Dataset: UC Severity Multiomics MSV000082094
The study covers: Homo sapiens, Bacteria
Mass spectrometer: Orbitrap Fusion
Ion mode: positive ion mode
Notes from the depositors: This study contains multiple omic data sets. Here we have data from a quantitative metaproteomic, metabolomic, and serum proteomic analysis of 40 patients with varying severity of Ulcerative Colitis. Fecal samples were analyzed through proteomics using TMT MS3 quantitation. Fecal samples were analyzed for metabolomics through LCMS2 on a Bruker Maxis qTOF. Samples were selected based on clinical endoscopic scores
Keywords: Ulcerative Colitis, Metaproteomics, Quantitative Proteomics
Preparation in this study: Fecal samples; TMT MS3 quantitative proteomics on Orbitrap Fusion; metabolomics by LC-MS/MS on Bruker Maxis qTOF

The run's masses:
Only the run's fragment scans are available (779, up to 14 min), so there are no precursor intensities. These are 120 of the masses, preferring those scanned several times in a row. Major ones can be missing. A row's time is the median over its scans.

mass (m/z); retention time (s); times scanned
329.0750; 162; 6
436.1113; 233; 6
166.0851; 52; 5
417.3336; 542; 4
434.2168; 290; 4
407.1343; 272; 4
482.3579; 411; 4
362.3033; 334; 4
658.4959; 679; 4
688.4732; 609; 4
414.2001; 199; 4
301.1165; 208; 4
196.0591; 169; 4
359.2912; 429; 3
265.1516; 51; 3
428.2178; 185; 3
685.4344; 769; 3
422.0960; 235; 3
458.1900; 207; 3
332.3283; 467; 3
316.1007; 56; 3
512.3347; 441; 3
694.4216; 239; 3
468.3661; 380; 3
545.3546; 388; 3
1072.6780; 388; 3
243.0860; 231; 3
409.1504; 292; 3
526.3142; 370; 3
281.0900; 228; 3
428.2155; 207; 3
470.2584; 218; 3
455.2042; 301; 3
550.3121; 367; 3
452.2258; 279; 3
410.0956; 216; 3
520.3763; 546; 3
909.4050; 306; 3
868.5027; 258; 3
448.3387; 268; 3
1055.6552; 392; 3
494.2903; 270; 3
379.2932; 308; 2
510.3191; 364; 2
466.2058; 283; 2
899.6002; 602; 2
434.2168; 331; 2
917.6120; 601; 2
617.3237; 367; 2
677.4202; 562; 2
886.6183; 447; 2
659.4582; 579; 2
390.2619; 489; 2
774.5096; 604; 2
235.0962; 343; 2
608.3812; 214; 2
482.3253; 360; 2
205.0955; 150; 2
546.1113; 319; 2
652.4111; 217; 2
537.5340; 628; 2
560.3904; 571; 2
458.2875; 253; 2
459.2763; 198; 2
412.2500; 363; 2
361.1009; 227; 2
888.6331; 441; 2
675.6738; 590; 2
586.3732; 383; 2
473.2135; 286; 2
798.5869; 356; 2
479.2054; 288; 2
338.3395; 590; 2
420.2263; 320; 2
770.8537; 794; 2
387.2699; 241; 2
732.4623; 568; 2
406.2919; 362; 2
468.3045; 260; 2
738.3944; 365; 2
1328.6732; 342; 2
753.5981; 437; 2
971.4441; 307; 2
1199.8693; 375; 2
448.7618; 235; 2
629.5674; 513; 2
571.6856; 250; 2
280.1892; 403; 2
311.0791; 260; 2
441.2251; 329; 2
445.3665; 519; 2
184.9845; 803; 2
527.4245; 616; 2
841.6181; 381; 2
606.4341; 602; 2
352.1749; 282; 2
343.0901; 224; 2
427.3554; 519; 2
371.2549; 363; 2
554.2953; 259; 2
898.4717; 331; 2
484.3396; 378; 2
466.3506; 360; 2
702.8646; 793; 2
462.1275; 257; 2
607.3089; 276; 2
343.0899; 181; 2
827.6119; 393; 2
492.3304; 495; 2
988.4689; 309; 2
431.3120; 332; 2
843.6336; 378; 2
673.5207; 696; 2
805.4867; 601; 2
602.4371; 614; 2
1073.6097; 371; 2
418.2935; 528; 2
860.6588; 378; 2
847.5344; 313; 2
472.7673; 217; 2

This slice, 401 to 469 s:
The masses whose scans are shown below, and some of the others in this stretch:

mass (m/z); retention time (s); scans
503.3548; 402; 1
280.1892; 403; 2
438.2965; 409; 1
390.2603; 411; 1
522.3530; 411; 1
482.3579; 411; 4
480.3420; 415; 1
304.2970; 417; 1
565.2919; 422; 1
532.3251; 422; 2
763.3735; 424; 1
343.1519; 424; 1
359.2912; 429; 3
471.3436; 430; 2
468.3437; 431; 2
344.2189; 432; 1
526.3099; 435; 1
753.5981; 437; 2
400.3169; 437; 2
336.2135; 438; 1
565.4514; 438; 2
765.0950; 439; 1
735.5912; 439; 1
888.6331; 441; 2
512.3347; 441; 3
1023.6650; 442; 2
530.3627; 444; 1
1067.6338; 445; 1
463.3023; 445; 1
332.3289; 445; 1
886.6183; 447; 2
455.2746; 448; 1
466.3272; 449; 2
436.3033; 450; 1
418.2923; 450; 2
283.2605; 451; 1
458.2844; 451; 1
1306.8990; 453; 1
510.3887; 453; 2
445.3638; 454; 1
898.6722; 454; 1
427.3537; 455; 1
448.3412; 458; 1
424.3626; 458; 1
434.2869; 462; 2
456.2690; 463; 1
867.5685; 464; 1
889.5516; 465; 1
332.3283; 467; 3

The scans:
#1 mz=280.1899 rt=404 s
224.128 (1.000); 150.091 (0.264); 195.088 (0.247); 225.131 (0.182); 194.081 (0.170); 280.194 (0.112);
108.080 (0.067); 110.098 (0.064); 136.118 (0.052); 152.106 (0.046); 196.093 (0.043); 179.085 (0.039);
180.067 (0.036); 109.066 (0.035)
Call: Likely formula C16H25NO3 ([M+H]+, ion C16H26NO3+). Confidence 0.93.
Annotated peaks:
- 224.128 C12H18NO3+ (loss of C4H8)
- 195.088 C10H13NO3+•
- 194.081 C10H12NO3+ (loss of C6H14)
- 152.106 C9H14NO+
- 150.091 C9H12NO+
- 108.080 C7H10N+

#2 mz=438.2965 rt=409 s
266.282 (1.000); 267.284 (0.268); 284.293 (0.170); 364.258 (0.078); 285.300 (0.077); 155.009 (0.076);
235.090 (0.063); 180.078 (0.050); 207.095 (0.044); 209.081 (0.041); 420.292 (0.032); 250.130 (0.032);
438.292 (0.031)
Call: Likely formula C21H44NO6P ([M+H]+, ion C21H45NO6P+). Confidence 0.94. Likely class: Glycerophospholipids.
Annotated peaks:
- 438.292 precursor
- 364.258 C18H39NO4P+ (loss of C3H6O2)
- 284.293 C18H38NO+
- 266.282 C18H36N+
- 180.078 C6H15NO3P+
- 155.009 C3H8O5P+

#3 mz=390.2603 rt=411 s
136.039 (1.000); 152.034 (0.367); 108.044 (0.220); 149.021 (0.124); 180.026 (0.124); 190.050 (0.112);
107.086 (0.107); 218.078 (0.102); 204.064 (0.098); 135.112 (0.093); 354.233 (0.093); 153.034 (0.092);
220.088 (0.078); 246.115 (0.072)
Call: Likely formula C23H35NO4 ([M+H]+, ion C23H36NO4+). Confidence 0.85. Likely class: Benzene and substituted derivatives. This scan alone may not settle the call.
Annotated peaks:
- 204.064 C11H10NO3+
- 190.050 C10H8NO3+
- 152.034 C7H6NO3+
- 136.039 C7H6NO2+
- 108.044 C6H6NO+

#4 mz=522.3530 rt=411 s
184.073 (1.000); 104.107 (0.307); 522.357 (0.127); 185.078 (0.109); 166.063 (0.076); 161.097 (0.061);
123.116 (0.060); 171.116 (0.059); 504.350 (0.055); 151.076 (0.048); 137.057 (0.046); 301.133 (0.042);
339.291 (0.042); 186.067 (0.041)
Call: Level 3: LPC 18:1 | C26H52NO7P | [M+H]+.
Annotated peaks:
- 522.357 precursor
- 171.116 C13H15+
- 166.063 C5H13NO3P+
- 161.097 C11H13O+
- 123.116 C9H15+
- 104.107 C5H14NO+

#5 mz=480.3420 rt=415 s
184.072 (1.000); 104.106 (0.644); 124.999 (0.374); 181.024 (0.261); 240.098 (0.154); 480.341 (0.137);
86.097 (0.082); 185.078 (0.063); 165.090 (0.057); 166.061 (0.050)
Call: Composition C24H51NO6P+; not identified further. Confidence 1.00. Likely class: Glycerophospholipids.
Annotated peaks:
- 480.341 precursor
- 240.098 C8H19NO5P+
- 184.072 C5H15NO4P+
- 165.090 C10H13O2+
- 124.999 C2H6O4P+
- 104.106 C5H14NO+
- 86.097 C5H12N+

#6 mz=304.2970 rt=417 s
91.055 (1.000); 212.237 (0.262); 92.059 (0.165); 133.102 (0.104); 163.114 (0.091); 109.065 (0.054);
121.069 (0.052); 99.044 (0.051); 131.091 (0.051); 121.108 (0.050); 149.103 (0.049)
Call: Candidate ion formulas, none certain: C21H38N+ 0.58. Under C21H38N+: assigned product ions: 212.237 C14H30N+, 91.055 C7H7+. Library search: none.

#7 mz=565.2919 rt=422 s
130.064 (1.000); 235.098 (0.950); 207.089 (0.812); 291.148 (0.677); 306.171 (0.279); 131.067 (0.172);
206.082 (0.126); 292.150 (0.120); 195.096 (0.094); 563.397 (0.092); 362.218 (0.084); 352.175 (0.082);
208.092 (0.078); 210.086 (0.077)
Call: Likely formula C33H36N6O3 ([M+H]+, ion C33H37N6O3+). Confidence 0.93. Likely class: Carboxylic acids and derivatives.
Structure candidates for C33H36N6O3 [M+H]+, most likely first:
- CCCCC(=O)N(Cc1ccc(-c2ccccc2-c2nn[nH]n2)cc1)C(C(=O)OCc1c[nH]c2ccccc12)C(C)C (in silico) 14%
- not listed 86%
Annotated peaks:
- 362.218 C18H28N5O3+
- 352.175 C19H22N5O2+
- 306.171 C18H20N5+
- 291.148 C19H19N2O+
- 235.098 C14H11N4+
- 210.086 C9H12N3O3+
- 207.089 C11H13NO3+•
- 206.082 C11H12NO3+
- 130.064 C9H8N+

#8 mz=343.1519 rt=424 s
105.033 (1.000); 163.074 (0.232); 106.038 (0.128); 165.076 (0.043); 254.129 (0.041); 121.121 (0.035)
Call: [M+H]+ of C20H22O5; a weak lead is Di(propylene glycol) dibenzoate, CC(COCC(C)OC(=O)c1ccccc1)OC(=O)c1ccccc1 or something close to it. This scan alone may not settle the call. Confidence 0.68.
Structure candidates for C20H22O5 [M+H]+, most likely first:
- Di(propylene glycol) dibenzoate, CC(COCC(C)OC(=O)c1ccccc1)OC(=O)c1ccccc1 38%
- 3-(2-benzoyloxypropoxy)propyl benzoate, CC(COCCCOC(=O)c1ccccc1)OC(=O)c1ccccc1 9%
- 2-(2-benzoyloxypropoxy)propyl benzoate, CC(COC(=O)c1ccccc1)OCC(C)OC(=O)c1ccccc1 7%
- not listed 46%
Annotated peaks:
- 163.074 C10H11O2+
- 105.033 C7H5O+

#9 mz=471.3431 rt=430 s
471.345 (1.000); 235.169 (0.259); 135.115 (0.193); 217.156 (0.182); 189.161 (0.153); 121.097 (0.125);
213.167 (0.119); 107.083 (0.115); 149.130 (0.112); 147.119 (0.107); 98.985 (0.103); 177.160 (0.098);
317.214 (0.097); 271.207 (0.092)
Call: Composition C30H47O4+; not identified further.

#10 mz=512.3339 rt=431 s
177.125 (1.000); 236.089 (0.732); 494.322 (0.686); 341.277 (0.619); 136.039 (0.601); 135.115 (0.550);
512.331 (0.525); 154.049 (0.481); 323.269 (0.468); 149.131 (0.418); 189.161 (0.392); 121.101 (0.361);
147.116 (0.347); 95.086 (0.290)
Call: Likely formula C31H45NO5 ([M+H]+, ion C31H46NO5+). Confidence 0.97. Likely class: Steroids and steroid derivatives.
Structure candidates for C31H45NO5 [M+H]+, most likely first:
- CC(CCC(=O)Nc1ccc(O)c(C(=O)O)c1)C1CCC2C3CCC4CC(O)CCC4(C)C3CCC12C (in silico) 20%
- CC(CCC(=O)Nc1ccc(O)c(C(=O)O)c1)C1CCC2C3C(O)CC4CCCCC4(C)C3CCC12C 5%
- not listed 75%
Annotated peaks:
- 512.331 precursor
- 494.322 C31H44NO4+ (loss of H2O)
- 154.049 C7H8NO3+
- 149.131 C11H17+
- 147.116 C11H15+
- 136.039 C7H6NO2+
- 135.115 C10H15+
- 121.101 C9H13+
- 95.086 C7H11+

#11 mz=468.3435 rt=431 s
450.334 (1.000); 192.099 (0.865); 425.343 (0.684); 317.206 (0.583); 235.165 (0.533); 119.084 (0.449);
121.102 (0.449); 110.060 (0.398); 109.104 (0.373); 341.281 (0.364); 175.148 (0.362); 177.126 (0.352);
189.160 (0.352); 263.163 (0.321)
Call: Ion formula probably C30H46NO3+.

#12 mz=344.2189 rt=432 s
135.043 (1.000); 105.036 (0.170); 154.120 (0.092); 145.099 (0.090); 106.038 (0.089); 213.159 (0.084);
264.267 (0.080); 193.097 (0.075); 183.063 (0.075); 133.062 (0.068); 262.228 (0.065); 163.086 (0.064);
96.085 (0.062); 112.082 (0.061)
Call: Ion formula probably C21H30NO3+. Confidence 0.80. Likely class: Benzodioxoles.
Annotated peaks:
- 135.043 C8H7O2+

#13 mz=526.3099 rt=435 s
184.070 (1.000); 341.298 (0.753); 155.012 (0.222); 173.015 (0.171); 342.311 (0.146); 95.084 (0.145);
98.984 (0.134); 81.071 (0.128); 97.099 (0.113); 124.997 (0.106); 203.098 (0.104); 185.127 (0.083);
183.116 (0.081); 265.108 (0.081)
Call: Ion formula probably C24H49NO9P+.

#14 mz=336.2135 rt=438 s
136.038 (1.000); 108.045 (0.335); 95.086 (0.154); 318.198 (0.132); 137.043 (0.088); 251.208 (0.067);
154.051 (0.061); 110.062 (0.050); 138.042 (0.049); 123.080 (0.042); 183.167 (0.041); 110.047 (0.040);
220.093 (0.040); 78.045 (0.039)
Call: [M+H]+ of C19H29NO4; a weak lead is 5-(dodecanoylamino)-2-hydroxybenzoic acid, CCCCCCCCCCCC(=O)Nc1ccc(O)c(C(=O)O)c1 or something close to it. This scan alone may not settle the call. Confidence 0.52.
Annotated peaks:
- 136.038 C7H6NO2+
- 123.080 C8H11O+
- 108.045 C6H6NO+
- 95.086 C7H11+

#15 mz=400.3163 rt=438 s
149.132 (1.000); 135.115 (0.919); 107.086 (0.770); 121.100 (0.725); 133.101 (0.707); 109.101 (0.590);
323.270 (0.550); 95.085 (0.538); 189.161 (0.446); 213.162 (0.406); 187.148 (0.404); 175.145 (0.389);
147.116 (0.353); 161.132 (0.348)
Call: Low-mass fragments fit 161.132 C12H17+, 149.132 C11H17+, 147.116 C11H15+, 133.101 C10H13+, 121.100 C9H13+, 109.101 C8H13+, 107.086 C8H11+, 95.085 C7H11+. Formula: undetermined. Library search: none.

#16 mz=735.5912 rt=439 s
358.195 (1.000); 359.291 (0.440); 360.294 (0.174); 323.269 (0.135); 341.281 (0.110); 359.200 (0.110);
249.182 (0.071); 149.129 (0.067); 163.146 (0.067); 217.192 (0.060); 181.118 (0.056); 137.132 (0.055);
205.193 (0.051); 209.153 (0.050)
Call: Ion formula probably C48H79O5+. This scan alone may not settle the call.

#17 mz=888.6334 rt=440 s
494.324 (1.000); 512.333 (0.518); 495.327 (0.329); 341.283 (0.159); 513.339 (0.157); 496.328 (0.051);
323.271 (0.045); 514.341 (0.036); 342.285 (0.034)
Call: Ion formula probably C54H88NaO8+. The selected precursor is its M+1 isotope peak. Confidence 0.60.

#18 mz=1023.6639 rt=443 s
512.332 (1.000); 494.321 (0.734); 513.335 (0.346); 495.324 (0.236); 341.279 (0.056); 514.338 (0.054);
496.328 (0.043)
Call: This mass peaks at the same time as that of scan 10, and together they fit one molecule, C31H45NO5, as [M+H]+ there and [2M+H]+ here. That would make the ion C62H91N2O10+.
Annotated peaks:
- 341.279 C19H37N2O3+

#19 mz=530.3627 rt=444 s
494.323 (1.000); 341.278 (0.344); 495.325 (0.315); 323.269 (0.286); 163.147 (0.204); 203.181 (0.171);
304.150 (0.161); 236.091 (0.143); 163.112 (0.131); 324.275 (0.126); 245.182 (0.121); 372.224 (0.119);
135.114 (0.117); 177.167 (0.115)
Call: Low-mass fragments fit 163.112 C11H15O+. Formula: undetermined. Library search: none.

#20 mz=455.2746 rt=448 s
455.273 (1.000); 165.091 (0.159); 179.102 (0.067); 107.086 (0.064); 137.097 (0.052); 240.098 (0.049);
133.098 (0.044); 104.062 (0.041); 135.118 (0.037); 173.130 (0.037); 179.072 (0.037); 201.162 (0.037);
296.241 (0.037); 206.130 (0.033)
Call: Tentatively CC(C)c1ccc2c(c1)CCC1C(C)(C(=O)OCCOCCOCCO)CCCC21C (C26H40O5, [M+Na]+). Another ion of the same compound would help confirm this. Confidence 0.52.
Annotated peaks:
- 455.273 precursor
- 240.098 C12H16O5+•
- 206.130 C13H18O2+•
- 201.162 C15H21+
- 179.102 C9H16NaO2+
- 165.091 C10H13O2+
- 107.086 C8H11+
- 104.062 C8H8+•

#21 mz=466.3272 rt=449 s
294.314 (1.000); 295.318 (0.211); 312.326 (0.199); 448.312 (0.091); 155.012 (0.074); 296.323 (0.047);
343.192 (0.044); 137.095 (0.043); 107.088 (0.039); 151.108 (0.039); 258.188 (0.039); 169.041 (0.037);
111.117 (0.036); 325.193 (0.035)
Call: Tentatively the lipid LPE O-18:1 (C23H48NO6P, [M+H]+). This scan alone may not settle the call. Confidence 0.55.
Annotated peaks:
- 312.326 C20H42NO+
- 294.314 C20H40N+
- 137.095 C9H13O+

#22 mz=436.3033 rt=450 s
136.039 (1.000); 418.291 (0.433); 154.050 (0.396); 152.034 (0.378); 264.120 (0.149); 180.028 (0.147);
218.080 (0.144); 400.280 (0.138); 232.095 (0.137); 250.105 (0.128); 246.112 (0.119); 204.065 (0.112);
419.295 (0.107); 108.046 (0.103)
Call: Composition C25H42NO5+; not identified further. Confidence 1.00. Likely class: Benzene and substituted derivatives.
Annotated peaks:
- 418.291 C25H40NO4+ (loss of H2O)
- 400.280 C25H38NO3+ (loss of 2 H2O)
- 264.120 C14H18NO4+
- 250.105 C13H16NO4+
- 232.095 C13H14NO3+
- 218.080 C12H12NO3+
- 204.065 C11H10NO3+
- 180.028 C8H6NO4+
- 154.050 C7H8NO3+
- 152.034 C7H6NO3+
- 136.039 C7H6NO2+

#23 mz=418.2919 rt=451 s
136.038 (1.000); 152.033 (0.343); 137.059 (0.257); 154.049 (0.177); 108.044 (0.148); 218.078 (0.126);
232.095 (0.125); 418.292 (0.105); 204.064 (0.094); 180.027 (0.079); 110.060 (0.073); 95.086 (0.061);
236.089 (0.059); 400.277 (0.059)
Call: Likely formula C25H39NO4 ([M+H]+, ion C25H40NO4+). Confidence 0.98. Likely class: Benzene and substituted derivatives.
Annotated peaks:
- 418.292 precursor
- 236.089 C12H14NO4+
- 232.095 C13H14NO3+
- 204.064 C11H10NO3+
- 154.049 C7H8NO3+
- 152.033 C7H6NO3+
- 137.059 C8H9O2+
- 136.038 C7H6NO2+
- 110.060 C6H8NO+
- 108.044 C6H6NO+
- 95.086 C7H11+

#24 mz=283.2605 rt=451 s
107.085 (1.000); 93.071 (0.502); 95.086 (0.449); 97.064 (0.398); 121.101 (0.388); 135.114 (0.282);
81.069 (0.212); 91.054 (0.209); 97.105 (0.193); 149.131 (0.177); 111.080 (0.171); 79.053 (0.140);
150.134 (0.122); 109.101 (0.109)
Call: Likely formula C18H34O2 ([M+H]+, ion C18H35O2+). Confidence 0.84.
Annotated peaks:
- 149.131 C11H17+
- 121.101 C9H13+
- 111.080 C7H11O+
- 109.101 C8H13+
- 107.085 C8H11+
- 97.064 C6H9O+
- 93.071 C7H9+
- 91.054 C7H7+
- 81.069 C6H9+
- 79.053 C6H7+

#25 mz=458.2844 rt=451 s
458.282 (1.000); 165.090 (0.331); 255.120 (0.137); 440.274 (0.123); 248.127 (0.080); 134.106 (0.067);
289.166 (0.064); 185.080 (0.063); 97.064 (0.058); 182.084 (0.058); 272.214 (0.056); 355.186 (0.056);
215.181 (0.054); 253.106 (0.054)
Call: Ion formula probably C25H41NNaO5+. Another ion of the same compound would help confirm this. Confidence 0.61.
Annotated peaks:
- 458.282 precursor
- 440.274 C25H39NNaO4+ (loss of H2O)
- 355.186 C20H28NaO4+
- 289.166 C17H23NO3+•
- 272.214 C19H28O+•
- 253.106 C13H17O5+
- 248.127 C14H18NO3+
- 185.080 C9H13O4+
- 165.090 C10H13O2+
- 97.064 C6H9O+

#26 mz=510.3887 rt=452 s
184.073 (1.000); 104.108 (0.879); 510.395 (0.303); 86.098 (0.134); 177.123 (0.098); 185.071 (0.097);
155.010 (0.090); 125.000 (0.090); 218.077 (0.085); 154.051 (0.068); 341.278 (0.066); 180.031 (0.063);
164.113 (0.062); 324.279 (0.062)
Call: Tentatively the lipid LPC O-18:0 (C26H56NO6P, [M+H]+).

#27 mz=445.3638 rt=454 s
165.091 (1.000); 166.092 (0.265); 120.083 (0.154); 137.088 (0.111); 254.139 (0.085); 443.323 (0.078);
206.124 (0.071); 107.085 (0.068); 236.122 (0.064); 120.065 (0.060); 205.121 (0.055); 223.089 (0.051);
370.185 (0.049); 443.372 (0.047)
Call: Low-mass fragments fit 120.065 C4H10NO3+, 107.085 C8H11+. Formula: undetermined. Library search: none.

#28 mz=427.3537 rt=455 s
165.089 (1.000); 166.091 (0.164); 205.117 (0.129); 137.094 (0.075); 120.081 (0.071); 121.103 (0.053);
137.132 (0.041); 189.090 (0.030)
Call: Likely formula C29H46O2 ([M+H]+, ion C29H47O2+). Confidence 0.72. Likely class: Prenol lipids.
Structure candidates for C29H46O2 [M+H]+, most likely first:
- CC(C)=CCCC(C)=CCCC(C)CCCC1(C)CCc2c(C)c(O)c(C)c(C)c2O1 44%
- CC(C)=CCCC(C)=CCCC(C)=CCCC(C)CCc1c(C)c(O)c(C)c(C)c1O 8%
- not listed 48%
Annotated peaks:
- 165.089 C10H13O2+
- 137.132 C10H17+
- 137.094 C9H13O+

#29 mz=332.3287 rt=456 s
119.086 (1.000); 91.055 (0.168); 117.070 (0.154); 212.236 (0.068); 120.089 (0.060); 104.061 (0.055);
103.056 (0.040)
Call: [M]+ of C23H42N; probably dodecyl-[(4-ethylphenyl)methyl]-dimethylazanium, CCCCCCCCCCCC[N+](C)(C)Cc1ccc(CC)cc1 or a near isomer. Confidence 0.70. Likely class: Benzene and substituted derivatives.
Annotated peaks:
- 212.236 C14H30N+
- 119.086 C9H11+
- 117.070 C9H9+
- 91.055 C7H7+

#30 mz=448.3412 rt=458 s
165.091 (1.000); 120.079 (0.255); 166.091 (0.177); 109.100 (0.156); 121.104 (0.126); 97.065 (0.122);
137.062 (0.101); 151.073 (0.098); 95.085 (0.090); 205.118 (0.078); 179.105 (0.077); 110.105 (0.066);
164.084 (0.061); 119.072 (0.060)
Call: Composition C27H46NO4+; not identified further. This scan alone may not settle the call. Confidence 0.93.
Annotated peaks:
- 179.105 C11H15O2+
- 165.091 C10H13O2+
- 120.079 C8H10N+
- 109.100 C8H13+
- 97.065 C6H9O+
- 95.085 C7H11+

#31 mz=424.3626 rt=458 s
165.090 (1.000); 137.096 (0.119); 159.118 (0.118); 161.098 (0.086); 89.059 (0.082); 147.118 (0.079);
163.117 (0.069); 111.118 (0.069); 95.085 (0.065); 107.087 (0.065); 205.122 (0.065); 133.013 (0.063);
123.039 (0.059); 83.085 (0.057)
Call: Low-mass fragments fit 95.085 C7H11+, 89.059 C4H9O2+, 83.085 C6H11+. Formula: undetermined. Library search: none.

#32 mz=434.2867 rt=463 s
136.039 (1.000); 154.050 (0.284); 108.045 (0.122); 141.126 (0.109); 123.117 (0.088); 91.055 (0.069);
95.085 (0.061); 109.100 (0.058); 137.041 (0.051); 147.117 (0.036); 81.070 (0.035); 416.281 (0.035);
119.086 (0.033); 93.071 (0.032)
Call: Likely formula C25H39NO5 ([M+H]+, ion C25H40NO5+). Confidence 0.98. Likely class: Benzene and substituted derivatives.
Annotated peaks:
- 154.050 C7H8NO3+
- 141.126 C9H17O+
- 136.039 C7H6NO2+
- 123.117 C9H15+
- 109.100 C8H13+
- 108.045 C6H6NO+
- 95.085 C7H11+
- 91.055 C7H7+

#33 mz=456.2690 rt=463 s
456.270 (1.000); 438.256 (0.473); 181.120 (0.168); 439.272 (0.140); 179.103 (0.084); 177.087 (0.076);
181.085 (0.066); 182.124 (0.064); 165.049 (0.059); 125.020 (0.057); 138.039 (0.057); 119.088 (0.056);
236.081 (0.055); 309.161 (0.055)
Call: Comes out with scan 32, and the two masses fit one molecule, C25H39NO5, as [M+H]+ there and [M+Na]+ here. That would make the ion C25H39NNaO5+.

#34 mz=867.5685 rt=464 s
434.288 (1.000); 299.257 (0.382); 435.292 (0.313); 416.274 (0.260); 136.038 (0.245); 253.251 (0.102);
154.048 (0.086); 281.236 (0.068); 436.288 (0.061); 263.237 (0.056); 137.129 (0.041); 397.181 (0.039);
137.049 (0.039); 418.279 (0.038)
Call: Comes out with scan 32, and the two masses fit one molecule, C25H39NO5, as [M+H]+ there and [2M+H]+ here. The ion is then C50H79N2O10+.
Annotated peaks:
- 436.288 C21H42NO8+
- 434.288 C25H40NO5+
- 299.257 C18H35O3+
- 263.237 C18H31O+
- 253.251 C17H33O+
- 154.048 C7H8NO3+
- 136.038 C7H6NO2+

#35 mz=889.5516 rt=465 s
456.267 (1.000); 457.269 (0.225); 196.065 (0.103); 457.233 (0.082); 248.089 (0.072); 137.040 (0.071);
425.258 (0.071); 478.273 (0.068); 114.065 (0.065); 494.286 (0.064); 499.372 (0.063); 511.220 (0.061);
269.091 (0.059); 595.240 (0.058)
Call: Appears at about the same time as scan 32, and together they fit one molecule, C25H39NO5, as [M+H]+ there and [2M+Na]+ here. The ion is then C50H78N2NaO10+.
Annotated peaks:
- 511.220 C22H36N2NaO10+

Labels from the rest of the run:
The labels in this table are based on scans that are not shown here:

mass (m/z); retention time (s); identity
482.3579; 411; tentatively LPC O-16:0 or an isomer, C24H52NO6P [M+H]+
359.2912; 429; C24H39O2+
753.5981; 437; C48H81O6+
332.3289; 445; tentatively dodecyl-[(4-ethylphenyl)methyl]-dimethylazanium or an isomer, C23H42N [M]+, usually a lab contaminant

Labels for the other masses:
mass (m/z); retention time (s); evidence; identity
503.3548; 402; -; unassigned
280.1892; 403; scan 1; probably C16H25NO3 [M+H]+
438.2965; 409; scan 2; probably C21H44NO6P [M+H]+
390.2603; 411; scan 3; probably C23H35NO4 [M+H]+
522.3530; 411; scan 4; LPC 18:1, C26H52NO7P [M+H]+
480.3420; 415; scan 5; C24H51NO6P+
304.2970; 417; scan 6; unassigned
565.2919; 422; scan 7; probably C33H36N6O3 [M+H]+
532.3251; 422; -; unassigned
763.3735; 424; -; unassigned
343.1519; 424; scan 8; tentatively Di(propylene glycol) dibenzoate or an isomer, C20H22O5 [M+H]+, usually a lab contaminant
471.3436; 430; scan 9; probably C30H47O4+
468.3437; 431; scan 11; tentatively C30H46NO3+
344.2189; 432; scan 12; tentatively C21H30NO3+
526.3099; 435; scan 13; tentatively C24H49NO9P+
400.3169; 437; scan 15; unassigned
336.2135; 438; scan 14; tentatively 5-(dodecanoylamino)-2-hydroxybenzoic acid or an isomer, C19H29NO4 [M+H]+
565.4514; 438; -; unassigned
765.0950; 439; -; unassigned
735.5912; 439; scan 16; tentatively C48H79O5+
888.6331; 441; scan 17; perhaps an isotope peak of C54H88NaO8+
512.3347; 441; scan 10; probably C31H45NO5 [M+H]+
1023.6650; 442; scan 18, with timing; probably [2M+H]+ of the molecule that gives 512.3347 (C31H45NO5)
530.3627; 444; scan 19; unassigned
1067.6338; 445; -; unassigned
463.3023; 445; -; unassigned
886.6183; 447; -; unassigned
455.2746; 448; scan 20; tentatively CC(C)c1ccc2c(c1)CCC1C(C)(C(=O)OCCOCCOCCO)CCCC21C, C26H40O5 [M+Na]+, usually a lab contaminant
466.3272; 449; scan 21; tentatively LPE O-18:1, C23H48NO6P [M+H]+
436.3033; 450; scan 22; C25H42NO5+
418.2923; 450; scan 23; probably C25H39NO4 [M+H]+
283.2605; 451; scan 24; probably C18H34O2 [M+H]+
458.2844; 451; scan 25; tentatively C25H41NNaO5+
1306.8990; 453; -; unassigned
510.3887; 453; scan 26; tentatively LPC O-18:0, C26H56NO6P [M+H]+
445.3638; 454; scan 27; unassigned
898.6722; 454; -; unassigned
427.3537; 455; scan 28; probably C29H46O2 [M+H]+
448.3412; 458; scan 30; probably C27H46NO4+
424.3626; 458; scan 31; unassigned
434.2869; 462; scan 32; probably C25H39NO5 [M+H]+
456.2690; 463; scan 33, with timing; probably [M+Na]+ of the molecule that gives 434.2869 (C25H39NO5)
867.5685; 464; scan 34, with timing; probably [2M+H]+ of the molecule that gives 434.2869 (C25H39NO5)
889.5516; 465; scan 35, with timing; probably [2M+Na]+ of the molecule that gives 434.2869 (C25H39NO5)
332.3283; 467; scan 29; likely dodecyl-[(4-ethylphenyl)methyl]-dimethylazanium or an isomer, C23H42N [M]+, usually a lab contaminant

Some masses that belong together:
- At 441 s, 2 masses probably come from one molecule, C31H45NO5: 512.3347 [M+H]+ and 1023.6650 [2M+H]+.
- At 462 s, 4 masses probably come from one molecule, C25H39NO5: 434.2869 [M+H]+, 456.2690 [M+Na]+, 867.5685 [2M+H]+ and 889.5516 [2M+Na]+.